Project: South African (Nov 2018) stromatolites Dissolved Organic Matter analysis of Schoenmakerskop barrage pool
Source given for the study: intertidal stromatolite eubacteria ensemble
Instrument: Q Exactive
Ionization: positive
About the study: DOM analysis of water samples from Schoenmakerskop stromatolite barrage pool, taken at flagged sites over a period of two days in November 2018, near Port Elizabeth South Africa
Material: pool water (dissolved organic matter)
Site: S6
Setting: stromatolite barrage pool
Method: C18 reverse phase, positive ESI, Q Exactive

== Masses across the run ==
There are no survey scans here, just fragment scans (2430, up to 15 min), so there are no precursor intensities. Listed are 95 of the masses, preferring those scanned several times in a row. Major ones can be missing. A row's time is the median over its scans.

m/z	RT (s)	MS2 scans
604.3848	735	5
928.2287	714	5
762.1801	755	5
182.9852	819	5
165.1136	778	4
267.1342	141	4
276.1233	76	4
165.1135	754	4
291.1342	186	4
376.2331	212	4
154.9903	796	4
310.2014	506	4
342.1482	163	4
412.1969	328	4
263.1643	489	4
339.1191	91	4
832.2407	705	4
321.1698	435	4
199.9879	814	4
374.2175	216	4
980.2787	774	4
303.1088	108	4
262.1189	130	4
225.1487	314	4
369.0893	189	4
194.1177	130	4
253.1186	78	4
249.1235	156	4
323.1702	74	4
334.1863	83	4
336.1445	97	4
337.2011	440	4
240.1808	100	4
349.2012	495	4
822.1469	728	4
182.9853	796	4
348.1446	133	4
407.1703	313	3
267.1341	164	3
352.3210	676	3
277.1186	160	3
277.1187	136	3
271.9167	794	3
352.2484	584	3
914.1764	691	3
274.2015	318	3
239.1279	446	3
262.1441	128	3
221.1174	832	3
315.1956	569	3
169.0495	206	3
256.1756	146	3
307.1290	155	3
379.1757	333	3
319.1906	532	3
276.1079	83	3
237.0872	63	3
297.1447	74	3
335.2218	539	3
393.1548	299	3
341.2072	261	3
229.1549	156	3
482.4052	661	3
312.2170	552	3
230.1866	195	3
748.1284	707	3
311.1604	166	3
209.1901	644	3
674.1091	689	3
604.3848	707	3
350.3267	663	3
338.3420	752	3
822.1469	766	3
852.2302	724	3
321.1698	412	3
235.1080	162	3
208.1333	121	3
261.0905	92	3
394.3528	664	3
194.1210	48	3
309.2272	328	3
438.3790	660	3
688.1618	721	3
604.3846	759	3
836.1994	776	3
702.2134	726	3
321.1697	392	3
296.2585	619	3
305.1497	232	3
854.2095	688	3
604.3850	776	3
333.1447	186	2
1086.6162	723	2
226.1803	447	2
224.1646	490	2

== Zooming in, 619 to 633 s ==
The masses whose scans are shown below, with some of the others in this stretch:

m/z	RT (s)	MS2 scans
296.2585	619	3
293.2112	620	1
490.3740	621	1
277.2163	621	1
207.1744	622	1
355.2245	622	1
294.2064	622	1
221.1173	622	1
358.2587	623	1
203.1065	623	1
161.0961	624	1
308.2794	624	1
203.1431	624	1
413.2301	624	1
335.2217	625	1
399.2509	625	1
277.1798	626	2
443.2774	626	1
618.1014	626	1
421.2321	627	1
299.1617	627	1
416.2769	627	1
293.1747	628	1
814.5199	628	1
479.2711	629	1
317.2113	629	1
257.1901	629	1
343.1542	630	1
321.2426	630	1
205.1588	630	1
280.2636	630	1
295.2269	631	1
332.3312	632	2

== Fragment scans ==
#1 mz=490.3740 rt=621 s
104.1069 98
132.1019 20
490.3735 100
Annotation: [M+H]+ of C26H51NO7; probably LDGCC 16:0, CCCCCCCCCCCCCCCC(=O)OCC(O)COC(OCC[N+](C)(C)C)C(=O)[O-] or a near isomer.
Assigned peaks: 104.1069 C5H14NO+; 132.1019 C6H14NO2+; 490.3735 C26H52NO7+ precursor

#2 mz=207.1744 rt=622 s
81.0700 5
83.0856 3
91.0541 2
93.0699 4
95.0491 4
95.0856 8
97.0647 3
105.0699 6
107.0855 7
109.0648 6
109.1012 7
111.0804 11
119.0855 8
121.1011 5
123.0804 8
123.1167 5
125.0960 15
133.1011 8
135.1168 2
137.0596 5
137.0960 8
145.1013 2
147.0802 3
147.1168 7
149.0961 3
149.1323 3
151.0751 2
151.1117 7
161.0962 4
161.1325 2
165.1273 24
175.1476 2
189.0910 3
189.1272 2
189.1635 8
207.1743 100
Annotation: Ion C14H23O+, likely [M+H]+ of C14H22O; structure open.
Assigned peaks: 81.0700 C6H9+; 83.0856 C6H11+; 91.0541 C7H7+; 93.0699 C7H9+; 95.0491 C6H7O+; 95.0856 C7H11+; 97.0647 C6H9O+; 105.0699 C8H9+; 107.0855 C8H11+; 109.0648 C7H9O+ loss of C7H14; 109.1012 C8H13+ loss of C6H10O; 111.0804 C7H11O+ loss of C7H12; 119.0855 C9H11+ loss of C5H12O; 123.1167 C9H15+ loss of C5H8O; 125.0960 C8H13O+ loss of C6H10; 133.1011 C10H13+ loss of C4H10O; 135.1168 C10H15+ loss of C4H8O; 137.0960 C9H13O+ loss of C5H10; 145.1013 C11H13+; 147.1168 C11H15+ loss of C3H8O; 149.0961 C10H13O+ loss of C4H10; 149.1323 C11H17+ loss of C3H6O; 151.1117 C10H15O+ loss of C4H8; 161.1325 C12H17+ loss of C2H6O; 165.1273 C11H17O+ loss of C3H6; 175.1476 C13H19+ loss of CH4O; 189.1635 C14H21+ loss of H2O; 207.1743 C14H23O+ precursor
Ranked candidates for C14H22O [M+H]+: Cashmeran, CC1C(C)(C)C2=C(C(=O)CCC2)C1(C)C (27%); CC(C)C1=C2CC(=O)CCC2C(C)CC1 (5%); none of these (68%)

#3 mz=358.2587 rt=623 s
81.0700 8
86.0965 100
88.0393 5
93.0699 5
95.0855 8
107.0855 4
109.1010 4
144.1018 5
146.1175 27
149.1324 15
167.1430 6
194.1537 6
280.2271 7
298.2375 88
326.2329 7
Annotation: The ion is C19H36NO5+.
Assigned peaks: 81.0700 C6H9+; 86.0965 C5H12N+; 88.0393 C3H6NO2+; 93.0699 C7H9+; 95.0855 C7H11+; 107.0855 C8H11+; 109.1010 C8H13+; 144.1018 C7H14NO2+; 146.1175 C7H16NO2+; 149.1324 C11H17+; 167.1430 C11H19O+; 194.1537 C12H20NO+; 280.2271 C17H30NO2+ loss of C2H6O3; 298.2375 C17H32NO3+ loss of C2H4O2; 326.2329 C18H32NO4+ loss of CH4O

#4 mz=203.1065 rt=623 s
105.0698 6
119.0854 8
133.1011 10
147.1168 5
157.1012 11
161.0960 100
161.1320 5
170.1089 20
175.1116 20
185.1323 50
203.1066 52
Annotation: The ion is C13H15O2+.
Assigned peaks: 105.0698 C8H9+ loss of C5H6O2; 119.0854 C9H11+ loss of C4H4O2; 133.1011 C10H13+ loss of C3H2O2; 147.1168 C11H15+ loss of C2O2; 157.1012 C12H13+ loss of CH2O2; 161.0960 C11H13O+ loss of C2H2O; 175.1116 C12H15O+ loss of CO; 203.1066 C13H15O2+ precursor

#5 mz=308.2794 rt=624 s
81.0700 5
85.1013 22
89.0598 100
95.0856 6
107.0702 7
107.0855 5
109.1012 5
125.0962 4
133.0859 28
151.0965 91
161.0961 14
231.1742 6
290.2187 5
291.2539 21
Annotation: Tentatively 2-[2-(2-decoxyethoxy)ethoxy]ethanol, CCCCCCCCCCOCCOCCOCCO or a related isomer (C16H34O4, [M+NH4]+).
Assigned peaks: 81.0700 C6H9+; 85.1013 C6H13+; 95.0856 C7H11+; 107.0702 C4H11O3+; 107.0855 C8H11+; 109.1012 C8H13+; 125.0962 C8H13O+; 151.0965 C6H15O4+

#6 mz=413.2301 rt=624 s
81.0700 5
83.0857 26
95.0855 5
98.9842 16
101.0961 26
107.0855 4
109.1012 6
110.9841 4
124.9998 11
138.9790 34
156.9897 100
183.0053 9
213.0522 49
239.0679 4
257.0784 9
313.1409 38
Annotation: Ion C18H38O8P+, likely [M+H]+ of C18H37O8P; structure open.
Assigned peaks: 81.0700 C6H9+; 83.0857 C6H11+; 95.0855 C7H11+; 98.9842 H4O4P+; 101.0961 C6H13O+; 107.0855 C8H11+; 109.1012 C8H13+; 110.9841 CH4O4P+; 124.9998 C2H6O4P+; 138.9790 C2H4O5P+; 156.9897 C2H6O6P+; 183.0053 C4H8O6P+; 213.0522 C6H14O6P+; 239.0679 C8H16O6P+; 257.0784 C8H18O7P+; 313.1409 C12H26O7P+
Ranked candidates for C18H37O8P [M+H]+: CCCCOCCOP(=O)(OCCOCCCC)OCC(=O)OCCCC (in silico) (17%); none of these (83%)

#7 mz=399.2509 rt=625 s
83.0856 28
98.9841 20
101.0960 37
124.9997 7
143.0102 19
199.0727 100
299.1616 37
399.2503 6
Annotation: C18H39O7P, seen as [M+H]+. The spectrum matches Tri(butoxyethyl)phosphate, CCCCOCCOP(=O)(OCCOCCCC)OCCOCCCC (MSI level 2).
Assigned peaks: 83.0856 C6H11+; 98.9841 H4O4P+; 101.0960 C6H13O+; 124.9997 C2H6O4P+; 143.0102 C2H8O5P+; 199.0727 C6H16O5P+; 299.1616 C12H28O6P+; 399.2503 C18H40O7P+ precursor

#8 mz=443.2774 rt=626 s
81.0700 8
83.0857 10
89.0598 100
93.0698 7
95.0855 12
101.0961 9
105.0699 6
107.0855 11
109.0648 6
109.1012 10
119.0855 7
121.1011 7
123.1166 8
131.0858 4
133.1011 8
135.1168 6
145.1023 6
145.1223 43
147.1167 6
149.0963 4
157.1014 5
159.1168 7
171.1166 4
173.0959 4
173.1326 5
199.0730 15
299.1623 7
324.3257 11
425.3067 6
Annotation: Best ion formula, uncertain: C20H44O8P+.
Assigned peaks: 81.0700 C6H9+; 83.0857 C6H11+; 89.0598 C4H9O2+; 93.0698 C7H9+; 95.0855 C7H11+; 101.0961 C6H13O+; 105.0699 C8H9+; 107.0855 C8H11+; 109.0648 C7H9O+; 109.1012 C8H13+; 119.0855 C9H11+; 123.1166 C9H15+; 131.0858 C10H11+; 133.1011 C10H13+; 135.1168 C10H15+; 145.1223 C8H17O2+; 147.1167 C11H15+; 149.0963 C10H13O+; 157.1014 C12H13+; 159.1168 C12H15+; 171.1166 C13H15+; 173.0959 C12H13O+; 173.1326 C13H17+; 199.0730 C6H16O5P+; 299.1623 C12H28O6P+

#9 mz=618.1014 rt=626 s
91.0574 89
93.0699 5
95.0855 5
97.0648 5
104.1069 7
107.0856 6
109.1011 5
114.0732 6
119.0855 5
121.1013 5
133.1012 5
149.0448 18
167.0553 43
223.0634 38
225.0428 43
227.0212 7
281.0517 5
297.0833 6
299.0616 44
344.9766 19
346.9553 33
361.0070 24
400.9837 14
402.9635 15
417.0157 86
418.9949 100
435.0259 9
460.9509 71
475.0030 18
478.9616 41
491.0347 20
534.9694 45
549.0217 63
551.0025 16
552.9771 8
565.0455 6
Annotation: By mass alone: 149.0448 C5H9O5+, 119.0855 C9H11+, 107.0856 C8H11+, 104.1069 C5H14NO+, 97.0648 C6H9O+, 95.0855 C7H11+, 93.0699 C7H9+. No confident formula. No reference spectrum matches.

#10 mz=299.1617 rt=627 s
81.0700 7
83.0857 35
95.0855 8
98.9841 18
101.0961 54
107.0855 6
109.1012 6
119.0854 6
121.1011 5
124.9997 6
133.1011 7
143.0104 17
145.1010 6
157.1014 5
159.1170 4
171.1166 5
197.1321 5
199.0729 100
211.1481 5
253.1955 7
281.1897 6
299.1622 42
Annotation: [M+H]+ of C12H27O6P; probably Bis(2-butoxyethyl) hydrogen phosphate, CCCCOCCOP(=O)(O)OCCOCCCC or a near isomer. Likely class: Organic phosphoric acids and derivatives.
Assigned peaks: 81.0700 C6H9+; 83.0857 C6H11+; 95.0855 C7H11+; 98.9841 H4O4P+; 101.0961 C6H13O+; 107.0855 C8H11+; 109.1012 C8H13+; 119.0854 C9H11+; 124.9997 C2H6O4P+; 133.1011 C10H13+; 143.0104 C2H8O5P+; 145.1010 C11H13+; 157.1014 C12H13+; 159.1170 C12H15+; 199.0729 C6H16O5P+; 299.1622 C12H28O6P+ precursor
Ranked candidates for C12H27O6P [M+H]+: Bis(2-butoxyethyl) hydrogen phosphate, CCCCOCCOP(=O)(O)OCCOCCCC (31%); none of these (69%)

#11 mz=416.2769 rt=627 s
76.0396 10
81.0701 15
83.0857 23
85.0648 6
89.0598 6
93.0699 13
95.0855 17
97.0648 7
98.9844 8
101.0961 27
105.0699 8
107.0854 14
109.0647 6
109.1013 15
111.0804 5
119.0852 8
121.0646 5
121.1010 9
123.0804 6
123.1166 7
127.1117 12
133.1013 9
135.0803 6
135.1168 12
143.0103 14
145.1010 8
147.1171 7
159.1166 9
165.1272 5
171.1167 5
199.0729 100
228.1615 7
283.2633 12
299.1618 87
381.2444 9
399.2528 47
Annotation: Elutes with scan 7, and together they fit one molecule, C18H39O7P, as [M+H]+ there and [M+NH4]+ here. [M+NH4]+ of C18H39O7P; probably Tri(butoxyethyl)phosphate, CCCCOCCOP(=O)(OCCOCCCC)OCCOCCCC or a near isomer.
Assigned peaks: 81.0701 C6H9+; 83.0857 C6H11+; 85.0648 C5H9O+; 89.0598 C4H9O2+; 93.0699 C7H9+; 95.0855 C7H11+; 97.0648 C6H9O+; 98.9844 H4O4P+; 101.0961 C6H13O+; 105.0699 C8H9+; 107.0854 C8H11+; 109.0647 C7H9O+; 109.1013 C8H13+; 111.0804 C7H11O+; 119.0852 C9H11+; 121.0646 C8H9O+; 123.1166 C9H15+; 127.1117 C8H15O+; 133.1013 C10H13+; 135.0803 C9H11O+; 135.1168 C10H15+; 143.0103 C2H8O5P+; 145.1010 C11H13+; 147.1171 C11H15+; 159.1166 C12H15+; 165.1272 C11H17O+; 171.1167 C13H15+; 199.0729 C6H16O5P+; 299.1618 C12H28O6P+
Ranked candidates for C18H39O7P [M+NH4]+: Tri(butoxyethyl)phosphate, CCCCOCCOP(=O)(OCCOCCCC)OCCOCCCC (41%); tris[2-(2-methylpropoxy)ethyl] phosphate, CC(C)COCCOP(=O)(OCCOCC(C)C)OCCOCC(C)C (5%); none of these (54%)

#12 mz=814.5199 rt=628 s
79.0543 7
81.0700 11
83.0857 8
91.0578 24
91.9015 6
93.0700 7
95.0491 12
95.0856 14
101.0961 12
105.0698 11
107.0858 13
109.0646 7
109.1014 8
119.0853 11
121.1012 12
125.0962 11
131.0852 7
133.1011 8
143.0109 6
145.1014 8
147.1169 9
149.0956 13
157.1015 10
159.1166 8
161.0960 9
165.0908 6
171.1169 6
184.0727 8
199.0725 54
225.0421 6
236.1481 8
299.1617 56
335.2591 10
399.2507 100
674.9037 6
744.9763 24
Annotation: Appears at about the same time as scan 7, and the two masses fit one molecule, C18H39O7P, as [M+H]+ there and [2M+NH4]+ here. Likely Tri(butoxyethyl)phosphate, CCCCOCCOP(=O)(OCCOCCCC)OCCOCCCC (C18H39O7P, [2M+NH4]+). Another ion of the same compound would help confirm this.
Assigned peaks: 79.0543 C6H7+; 81.0700 C6H9+; 83.0857 C6H11+; 93.0700 C7H9+; 95.0491 C6H7O+; 95.0856 C7H11+; 101.0961 C6H13O+; 105.0698 C8H9+; 107.0858 C8H11+; 109.0646 C7H9O+; 109.1014 C8H13+; 119.0853 C9H11+; 125.0962 C8H13O+; 131.0852 C10H11+; 133.1011 C10H13+; 143.0109 C2H8O5P+; 145.1014 C11H13+; 147.1169 C11H15+; 149.0956 C10H13O+; 157.1015 C12H13+; 159.1166 C12H15+; 161.0960 C11H13O+; 165.0908 C10H13O2+; 171.1169 C13H15+; 184.0727 C5H15NO4P+; 199.0725 C6H16O5P+; 299.1617 C12H28O6P+; 399.2507 C18H40O7P+

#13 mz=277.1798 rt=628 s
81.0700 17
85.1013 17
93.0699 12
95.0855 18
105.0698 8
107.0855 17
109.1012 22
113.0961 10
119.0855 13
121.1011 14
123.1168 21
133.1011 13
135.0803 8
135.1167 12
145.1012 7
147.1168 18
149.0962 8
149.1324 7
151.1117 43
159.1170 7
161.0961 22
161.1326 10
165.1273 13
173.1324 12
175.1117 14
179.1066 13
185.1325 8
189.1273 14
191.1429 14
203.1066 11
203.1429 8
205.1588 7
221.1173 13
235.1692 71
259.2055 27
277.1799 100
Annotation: Ion C17H25O3+, likely [M+H]+ of C17H24O3; structure open.
Assigned peaks: 81.0700 C6H9+; 85.1013 C6H13+; 93.0699 C7H9+; 95.0855 C7H11+; 105.0698 C8H9+; 107.0855 C8H11+; 109.1012 C8H13+; 113.0961 C7H13O+; 119.0855 C9H11+; 123.1168 C9H15+; 133.1011 C10H13+; 135.0803 C9H11O+; 135.1167 C10H15+; 145.1012 C11H13+; 147.1168 C11H15+; 149.0962 C10H13O+; 149.1324 C11H17+; 151.1117 C10H15O+; 159.1170 C12H15+; 161.0961 C11H13O+; 161.1326 C12H17+; 165.1273 C11H17O+; 173.1324 C13H17+; 175.1117 C12H15O+; 179.1066 C11H15O2+ loss of C6H10O; 185.1325 C14H17+ loss of C3H8O3; 189.1273 C13H17O+ loss of C4H8O2; 191.1429 C13H19O+ loss of C4H6O2; 203.1066 C13H15O2+ loss of C4H10O; 203.1429 C14H19O+ loss of C3H6O2; 205.1588 C14H21O+ loss of C3H4O2; 221.1173 C13H17O3+ loss of C4H8; 235.1692 C15H23O2+ loss of C2H2O; 277.1799 C17H25O3+ precursor

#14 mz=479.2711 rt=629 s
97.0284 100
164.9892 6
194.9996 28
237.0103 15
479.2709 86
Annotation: By mass alone: 97.0284 C5H5O2+. Candidate ion formulas, none certain: C20H39N4O9+ 0.30. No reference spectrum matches.

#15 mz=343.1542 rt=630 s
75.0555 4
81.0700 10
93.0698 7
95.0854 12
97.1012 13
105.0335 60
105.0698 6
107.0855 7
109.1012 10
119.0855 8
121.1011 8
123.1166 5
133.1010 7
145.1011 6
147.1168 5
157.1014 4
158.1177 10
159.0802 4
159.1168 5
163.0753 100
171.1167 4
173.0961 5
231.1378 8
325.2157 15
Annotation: [M+H]+ of C20H22O5; best candidate, uncertain: Di(propylene glycol) dibenzoate, CC(COCC(C)OC(=O)c1ccccc1)OC(=O)c1ccccc1.
Assigned peaks: 81.0700 C6H9+; 93.0698 C7H9+; 95.0854 C7H11+; 97.1012 C7H13+; 105.0335 C7H5O+; 105.0698 C8H9+; 107.0855 C8H11+; 109.1012 C8H13+; 119.0855 C9H11+; 123.1166 C9H15+; 133.1010 C10H13+; 145.1011 C11H13+; 147.1168 C11H15+; 157.1014 C12H13+; 159.0802 C11H11O+; 159.1168 C12H15+; 163.0753 C10H11O2+; 171.1167 C13H15+; 173.0961 C12H13O+; 231.1378 C15H19O2+
Ranked candidates for C20H22O5 [M+H]+: Di(propylene glycol) dibenzoate, CC(COCC(C)OC(=O)c1ccccc1)OC(=O)c1ccccc1 (50%); 2-(2-benzoyloxypropoxy)propyl benzoate, CC(COC(=O)c1ccccc1)OCC(C)OC(=O)c1ccccc1 (12%); 3-(3-benzoyloxypropoxy)propyl benzoate, O=C(OCCCOCCCOC(=O)c1ccccc1)c1ccccc1 (11%); 1-(1-benzoyloxypropoxy)propyl benzoate, CCC(OC(=O)c1ccccc1)OC(CC)OC(=O)c1ccccc1 (4%); 2-(1-benzoyloxypropan-2-yloxy)propyl benzoate, CC(COC(=O)c1ccccc1)OC(C)COC(=O)c1ccccc1 (4%); none of these (19%)

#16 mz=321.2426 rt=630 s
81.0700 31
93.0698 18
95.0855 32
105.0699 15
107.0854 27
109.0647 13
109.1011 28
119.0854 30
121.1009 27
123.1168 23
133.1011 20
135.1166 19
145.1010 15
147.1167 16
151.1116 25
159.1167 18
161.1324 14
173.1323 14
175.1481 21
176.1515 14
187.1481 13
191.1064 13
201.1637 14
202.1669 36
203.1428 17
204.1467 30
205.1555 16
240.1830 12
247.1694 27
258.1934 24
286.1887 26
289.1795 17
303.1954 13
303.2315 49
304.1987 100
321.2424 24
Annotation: Ion C20H33O3+, likely [M+H]+ of C20H32O3; structure open.
Assigned peaks: 81.0700 C6H9+; 93.0698 C7H9+; 95.0855 C7H11+; 105.0699 C8H9+; 107.0854 C8H11+; 109.0647 C7H9O+; 109.1011 C8H13+; 119.0854 C9H11+; 123.1168 C9H15+; 133.1011 C10H13+; 135.1166 C10H15+; 145.1010 C11H13+; 147.1167 C11H15+; 151.1116 C10H15O+; 159.1167 C12H15+; 161.1324 C12H17+; 173.1323 C13H17+; 175.1481 C13H19+; 187.1481 C14H19+; 191.1064 C12H15O2+; 201.1637 C15H21+; 203.1428 C14H19O+; 247.1694 C16H23O2+ loss of C4H10O; 303.2315 C20H31O2+ loss of H2O; 321.2424 C20H33O3+ precursor
Ranked candidates for C20H32O3 [M+H]+: 6-Oxocativic acid, CC1=CC(=O)C2C(C)(C)CCCC2(C)C1CCC(C)CC(=O)O (17%); none of these (83%)

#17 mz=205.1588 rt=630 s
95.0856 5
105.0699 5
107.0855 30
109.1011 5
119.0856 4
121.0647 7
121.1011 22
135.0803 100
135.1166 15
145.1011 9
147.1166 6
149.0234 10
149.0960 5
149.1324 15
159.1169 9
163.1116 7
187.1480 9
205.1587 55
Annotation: The ion is C14H21O+.
Assigned peaks: 95.0856 C7H11+; 105.0699 C8H9+; 107.0855 C8H11+ loss of C6H10O; 109.1011 C8H13+ loss of C6H8O; 119.0856 C9H11+ loss of C5H10O; 121.0647 C8H9O+ loss of C6H12; 135.0803 C9H11O+ loss of C5H10; 135.1166 C10H15+ loss of C4H6O; 145.1011 C11H13+ loss of C3H8O; 147.1166 C11H15+ loss of C3H6O; 149.0960 C10H13O+ loss of C4H8; 149.1324 C11H17+ loss of C3H4O; 159.1169 C12H15+ loss of C2H6O; 163.1116 C11H15O+ loss of C3H6; 187.1480 C14H19+ loss of H2O; 205.1587 C14H21O+ precursor

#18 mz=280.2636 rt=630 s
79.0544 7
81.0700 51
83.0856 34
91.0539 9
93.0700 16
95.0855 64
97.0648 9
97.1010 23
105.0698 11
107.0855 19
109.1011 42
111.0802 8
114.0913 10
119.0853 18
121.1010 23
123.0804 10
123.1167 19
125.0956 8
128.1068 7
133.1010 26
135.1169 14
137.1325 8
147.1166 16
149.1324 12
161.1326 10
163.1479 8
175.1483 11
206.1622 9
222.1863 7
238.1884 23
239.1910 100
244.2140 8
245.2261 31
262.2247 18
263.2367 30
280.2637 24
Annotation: The ion is C18H34NO+.
Assigned peaks: 79.0544 C6H7+; 81.0700 C6H9+; 83.0856 C6H11+; 91.0539 C7H7+; 93.0700 C7H9+; 95.0855 C7H11+; 97.0648 C6H9O+; 97.1010 C7H13+; 105.0698 C8H9+; 107.0855 C8H11+; 109.1011 C8H13+; 111.0802 C7H11O+; 114.0913 C6H12NO+; 119.0853 C9H11+; 123.1167 C9H15+; 125.0956 C8H13O+; 128.1068 C7H14NO+; 133.1010 C10H13+; 135.1169 C10H15+; 137.1325 C10H17+; 147.1166 C11H15+; 149.1324 C11H17+; 163.1479 C12H19+; 245.2261 C18H29+ loss of H2O + NH3; 263.2367 C18H31O+ loss of NH3; 280.2637 C18H34NO+ precursor

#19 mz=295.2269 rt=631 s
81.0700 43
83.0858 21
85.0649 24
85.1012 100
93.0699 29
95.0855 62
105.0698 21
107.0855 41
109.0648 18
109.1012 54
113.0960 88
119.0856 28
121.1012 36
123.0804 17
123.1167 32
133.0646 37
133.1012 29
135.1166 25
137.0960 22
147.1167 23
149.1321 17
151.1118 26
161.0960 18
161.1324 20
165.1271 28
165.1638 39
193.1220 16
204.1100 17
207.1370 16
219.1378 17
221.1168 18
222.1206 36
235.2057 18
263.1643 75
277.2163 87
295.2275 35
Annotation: The ion is C18H31O3+.
Assigned peaks: 81.0700 C6H9+; 83.0858 C6H11+; 85.0649 C5H9O+; 85.1012 C6H13+; 93.0699 C7H9+; 95.0855 C7H11+; 105.0698 C8H9+; 107.0855 C8H11+; 109.0648 C7H9O+; 109.1012 C8H13+; 113.0960 C7H13O+; 119.0856 C9H11+; 123.1167 C9H15+; 133.0646 C9H9O+; 133.1012 C10H13+; 135.1166 C10H15+; 137.0960 C9H13O+; 147.1167 C11H15+; 149.1321 C11H17+; 151.1118 C10H15O+; 161.0960 C11H13O+; 161.1324 C12H17+; 165.1271 C11H17O+; 165.1638 C12H21+; 193.1220 C12H17O2+; 207.1370 C13H19O2+ loss of C5H12O; 235.2057 C16H27O+ loss of C2H4O2; 277.2163 C18H29O2+ loss of H2O; 295.2275 C18H31O3+ precursor

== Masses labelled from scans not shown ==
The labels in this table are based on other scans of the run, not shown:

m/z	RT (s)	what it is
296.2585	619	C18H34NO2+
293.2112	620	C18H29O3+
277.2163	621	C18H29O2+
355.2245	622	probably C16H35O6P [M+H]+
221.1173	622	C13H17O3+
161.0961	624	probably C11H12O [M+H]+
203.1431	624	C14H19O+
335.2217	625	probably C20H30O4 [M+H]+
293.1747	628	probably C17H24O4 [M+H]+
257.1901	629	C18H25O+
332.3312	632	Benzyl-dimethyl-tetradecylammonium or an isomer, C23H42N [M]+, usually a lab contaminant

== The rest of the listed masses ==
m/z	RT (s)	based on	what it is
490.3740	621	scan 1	likely LDGCC 16:0 or an isomer, C26H51NO7 [M+H]+
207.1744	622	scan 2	probably C14H22O [M+H]+
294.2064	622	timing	probably [M+NH4]+ of the molecule that gives 277.1798 (C17H24O3)
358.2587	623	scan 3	C19H36NO5+
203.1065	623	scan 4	C13H15O2+
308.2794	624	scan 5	tentatively 2-[2-(2-decoxyethoxy)ethoxy]ethanol or an isomer, C16H34O4 [M+NH4]+, usually a lab contaminant
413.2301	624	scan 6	probably C18H37O8P [M+H]+
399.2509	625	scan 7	putatively Tri(butoxyethyl)phosphate, C18H39O7P [M+H]+, usually a lab contaminant
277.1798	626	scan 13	probably C17H24O3 [M+H]+
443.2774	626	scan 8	tentatively C20H44O8P+
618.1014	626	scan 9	unknown
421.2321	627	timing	probably [M+Na]+ of the molecule that gives 399.2509 (putatively Tri(butoxyethyl)phosphate), usually a lab contaminant
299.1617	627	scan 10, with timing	likely Bis(2-butoxyethyl) hydrogen phosphate or an isomer, C12H27O6P [M+H]+, usually a lab contaminant, though it may just be [M+Na]+ of the molecule that gives 277.1798 (C17H24O3)
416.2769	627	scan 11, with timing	probably [M+NH4]+ of the molecule that gives 399.2509 (putatively Tri(butoxyethyl)phosphate), usually a lab contaminant
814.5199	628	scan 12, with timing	probably [2M+NH4]+ of the molecule that gives 399.2509 (putatively Tri(butoxyethyl)phosphate), usually a lab contaminant
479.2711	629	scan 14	unknown
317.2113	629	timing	probably [M+H-H2O]+ of the molecule that gives 335.2217 (C20H30O4)
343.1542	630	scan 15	tentatively Di(propylene glycol) dibenzoate, C20H22O5 [M+H]+, usually a lab contaminant
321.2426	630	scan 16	probably C20H32O3 [M+H]+
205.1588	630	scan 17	C14H21O+
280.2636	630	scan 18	C18H34NO+
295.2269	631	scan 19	C18H31O3+

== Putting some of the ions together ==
- At 625 s, 2 masses probably come from one molecule, C20H30O4: 335.2217 [M+H]+ and 317.2113 [M+H-H2O]+.
- At 625 s, 4 masses probably come from one molecule, putatively Tri(butoxyethyl)phosphate (C18H39O7P), usually a lab contaminant: 399.2509 [M+H]+, 421.2321 [M+Na]+, 416.2769 [M+NH4]+ and 814.5199 [2M+NH4]+.
- At 626 s, 2 masses probably come from one molecule, C17H24O3: 277.1798 [M+H]+ and 294.2064 [M+NH4]+.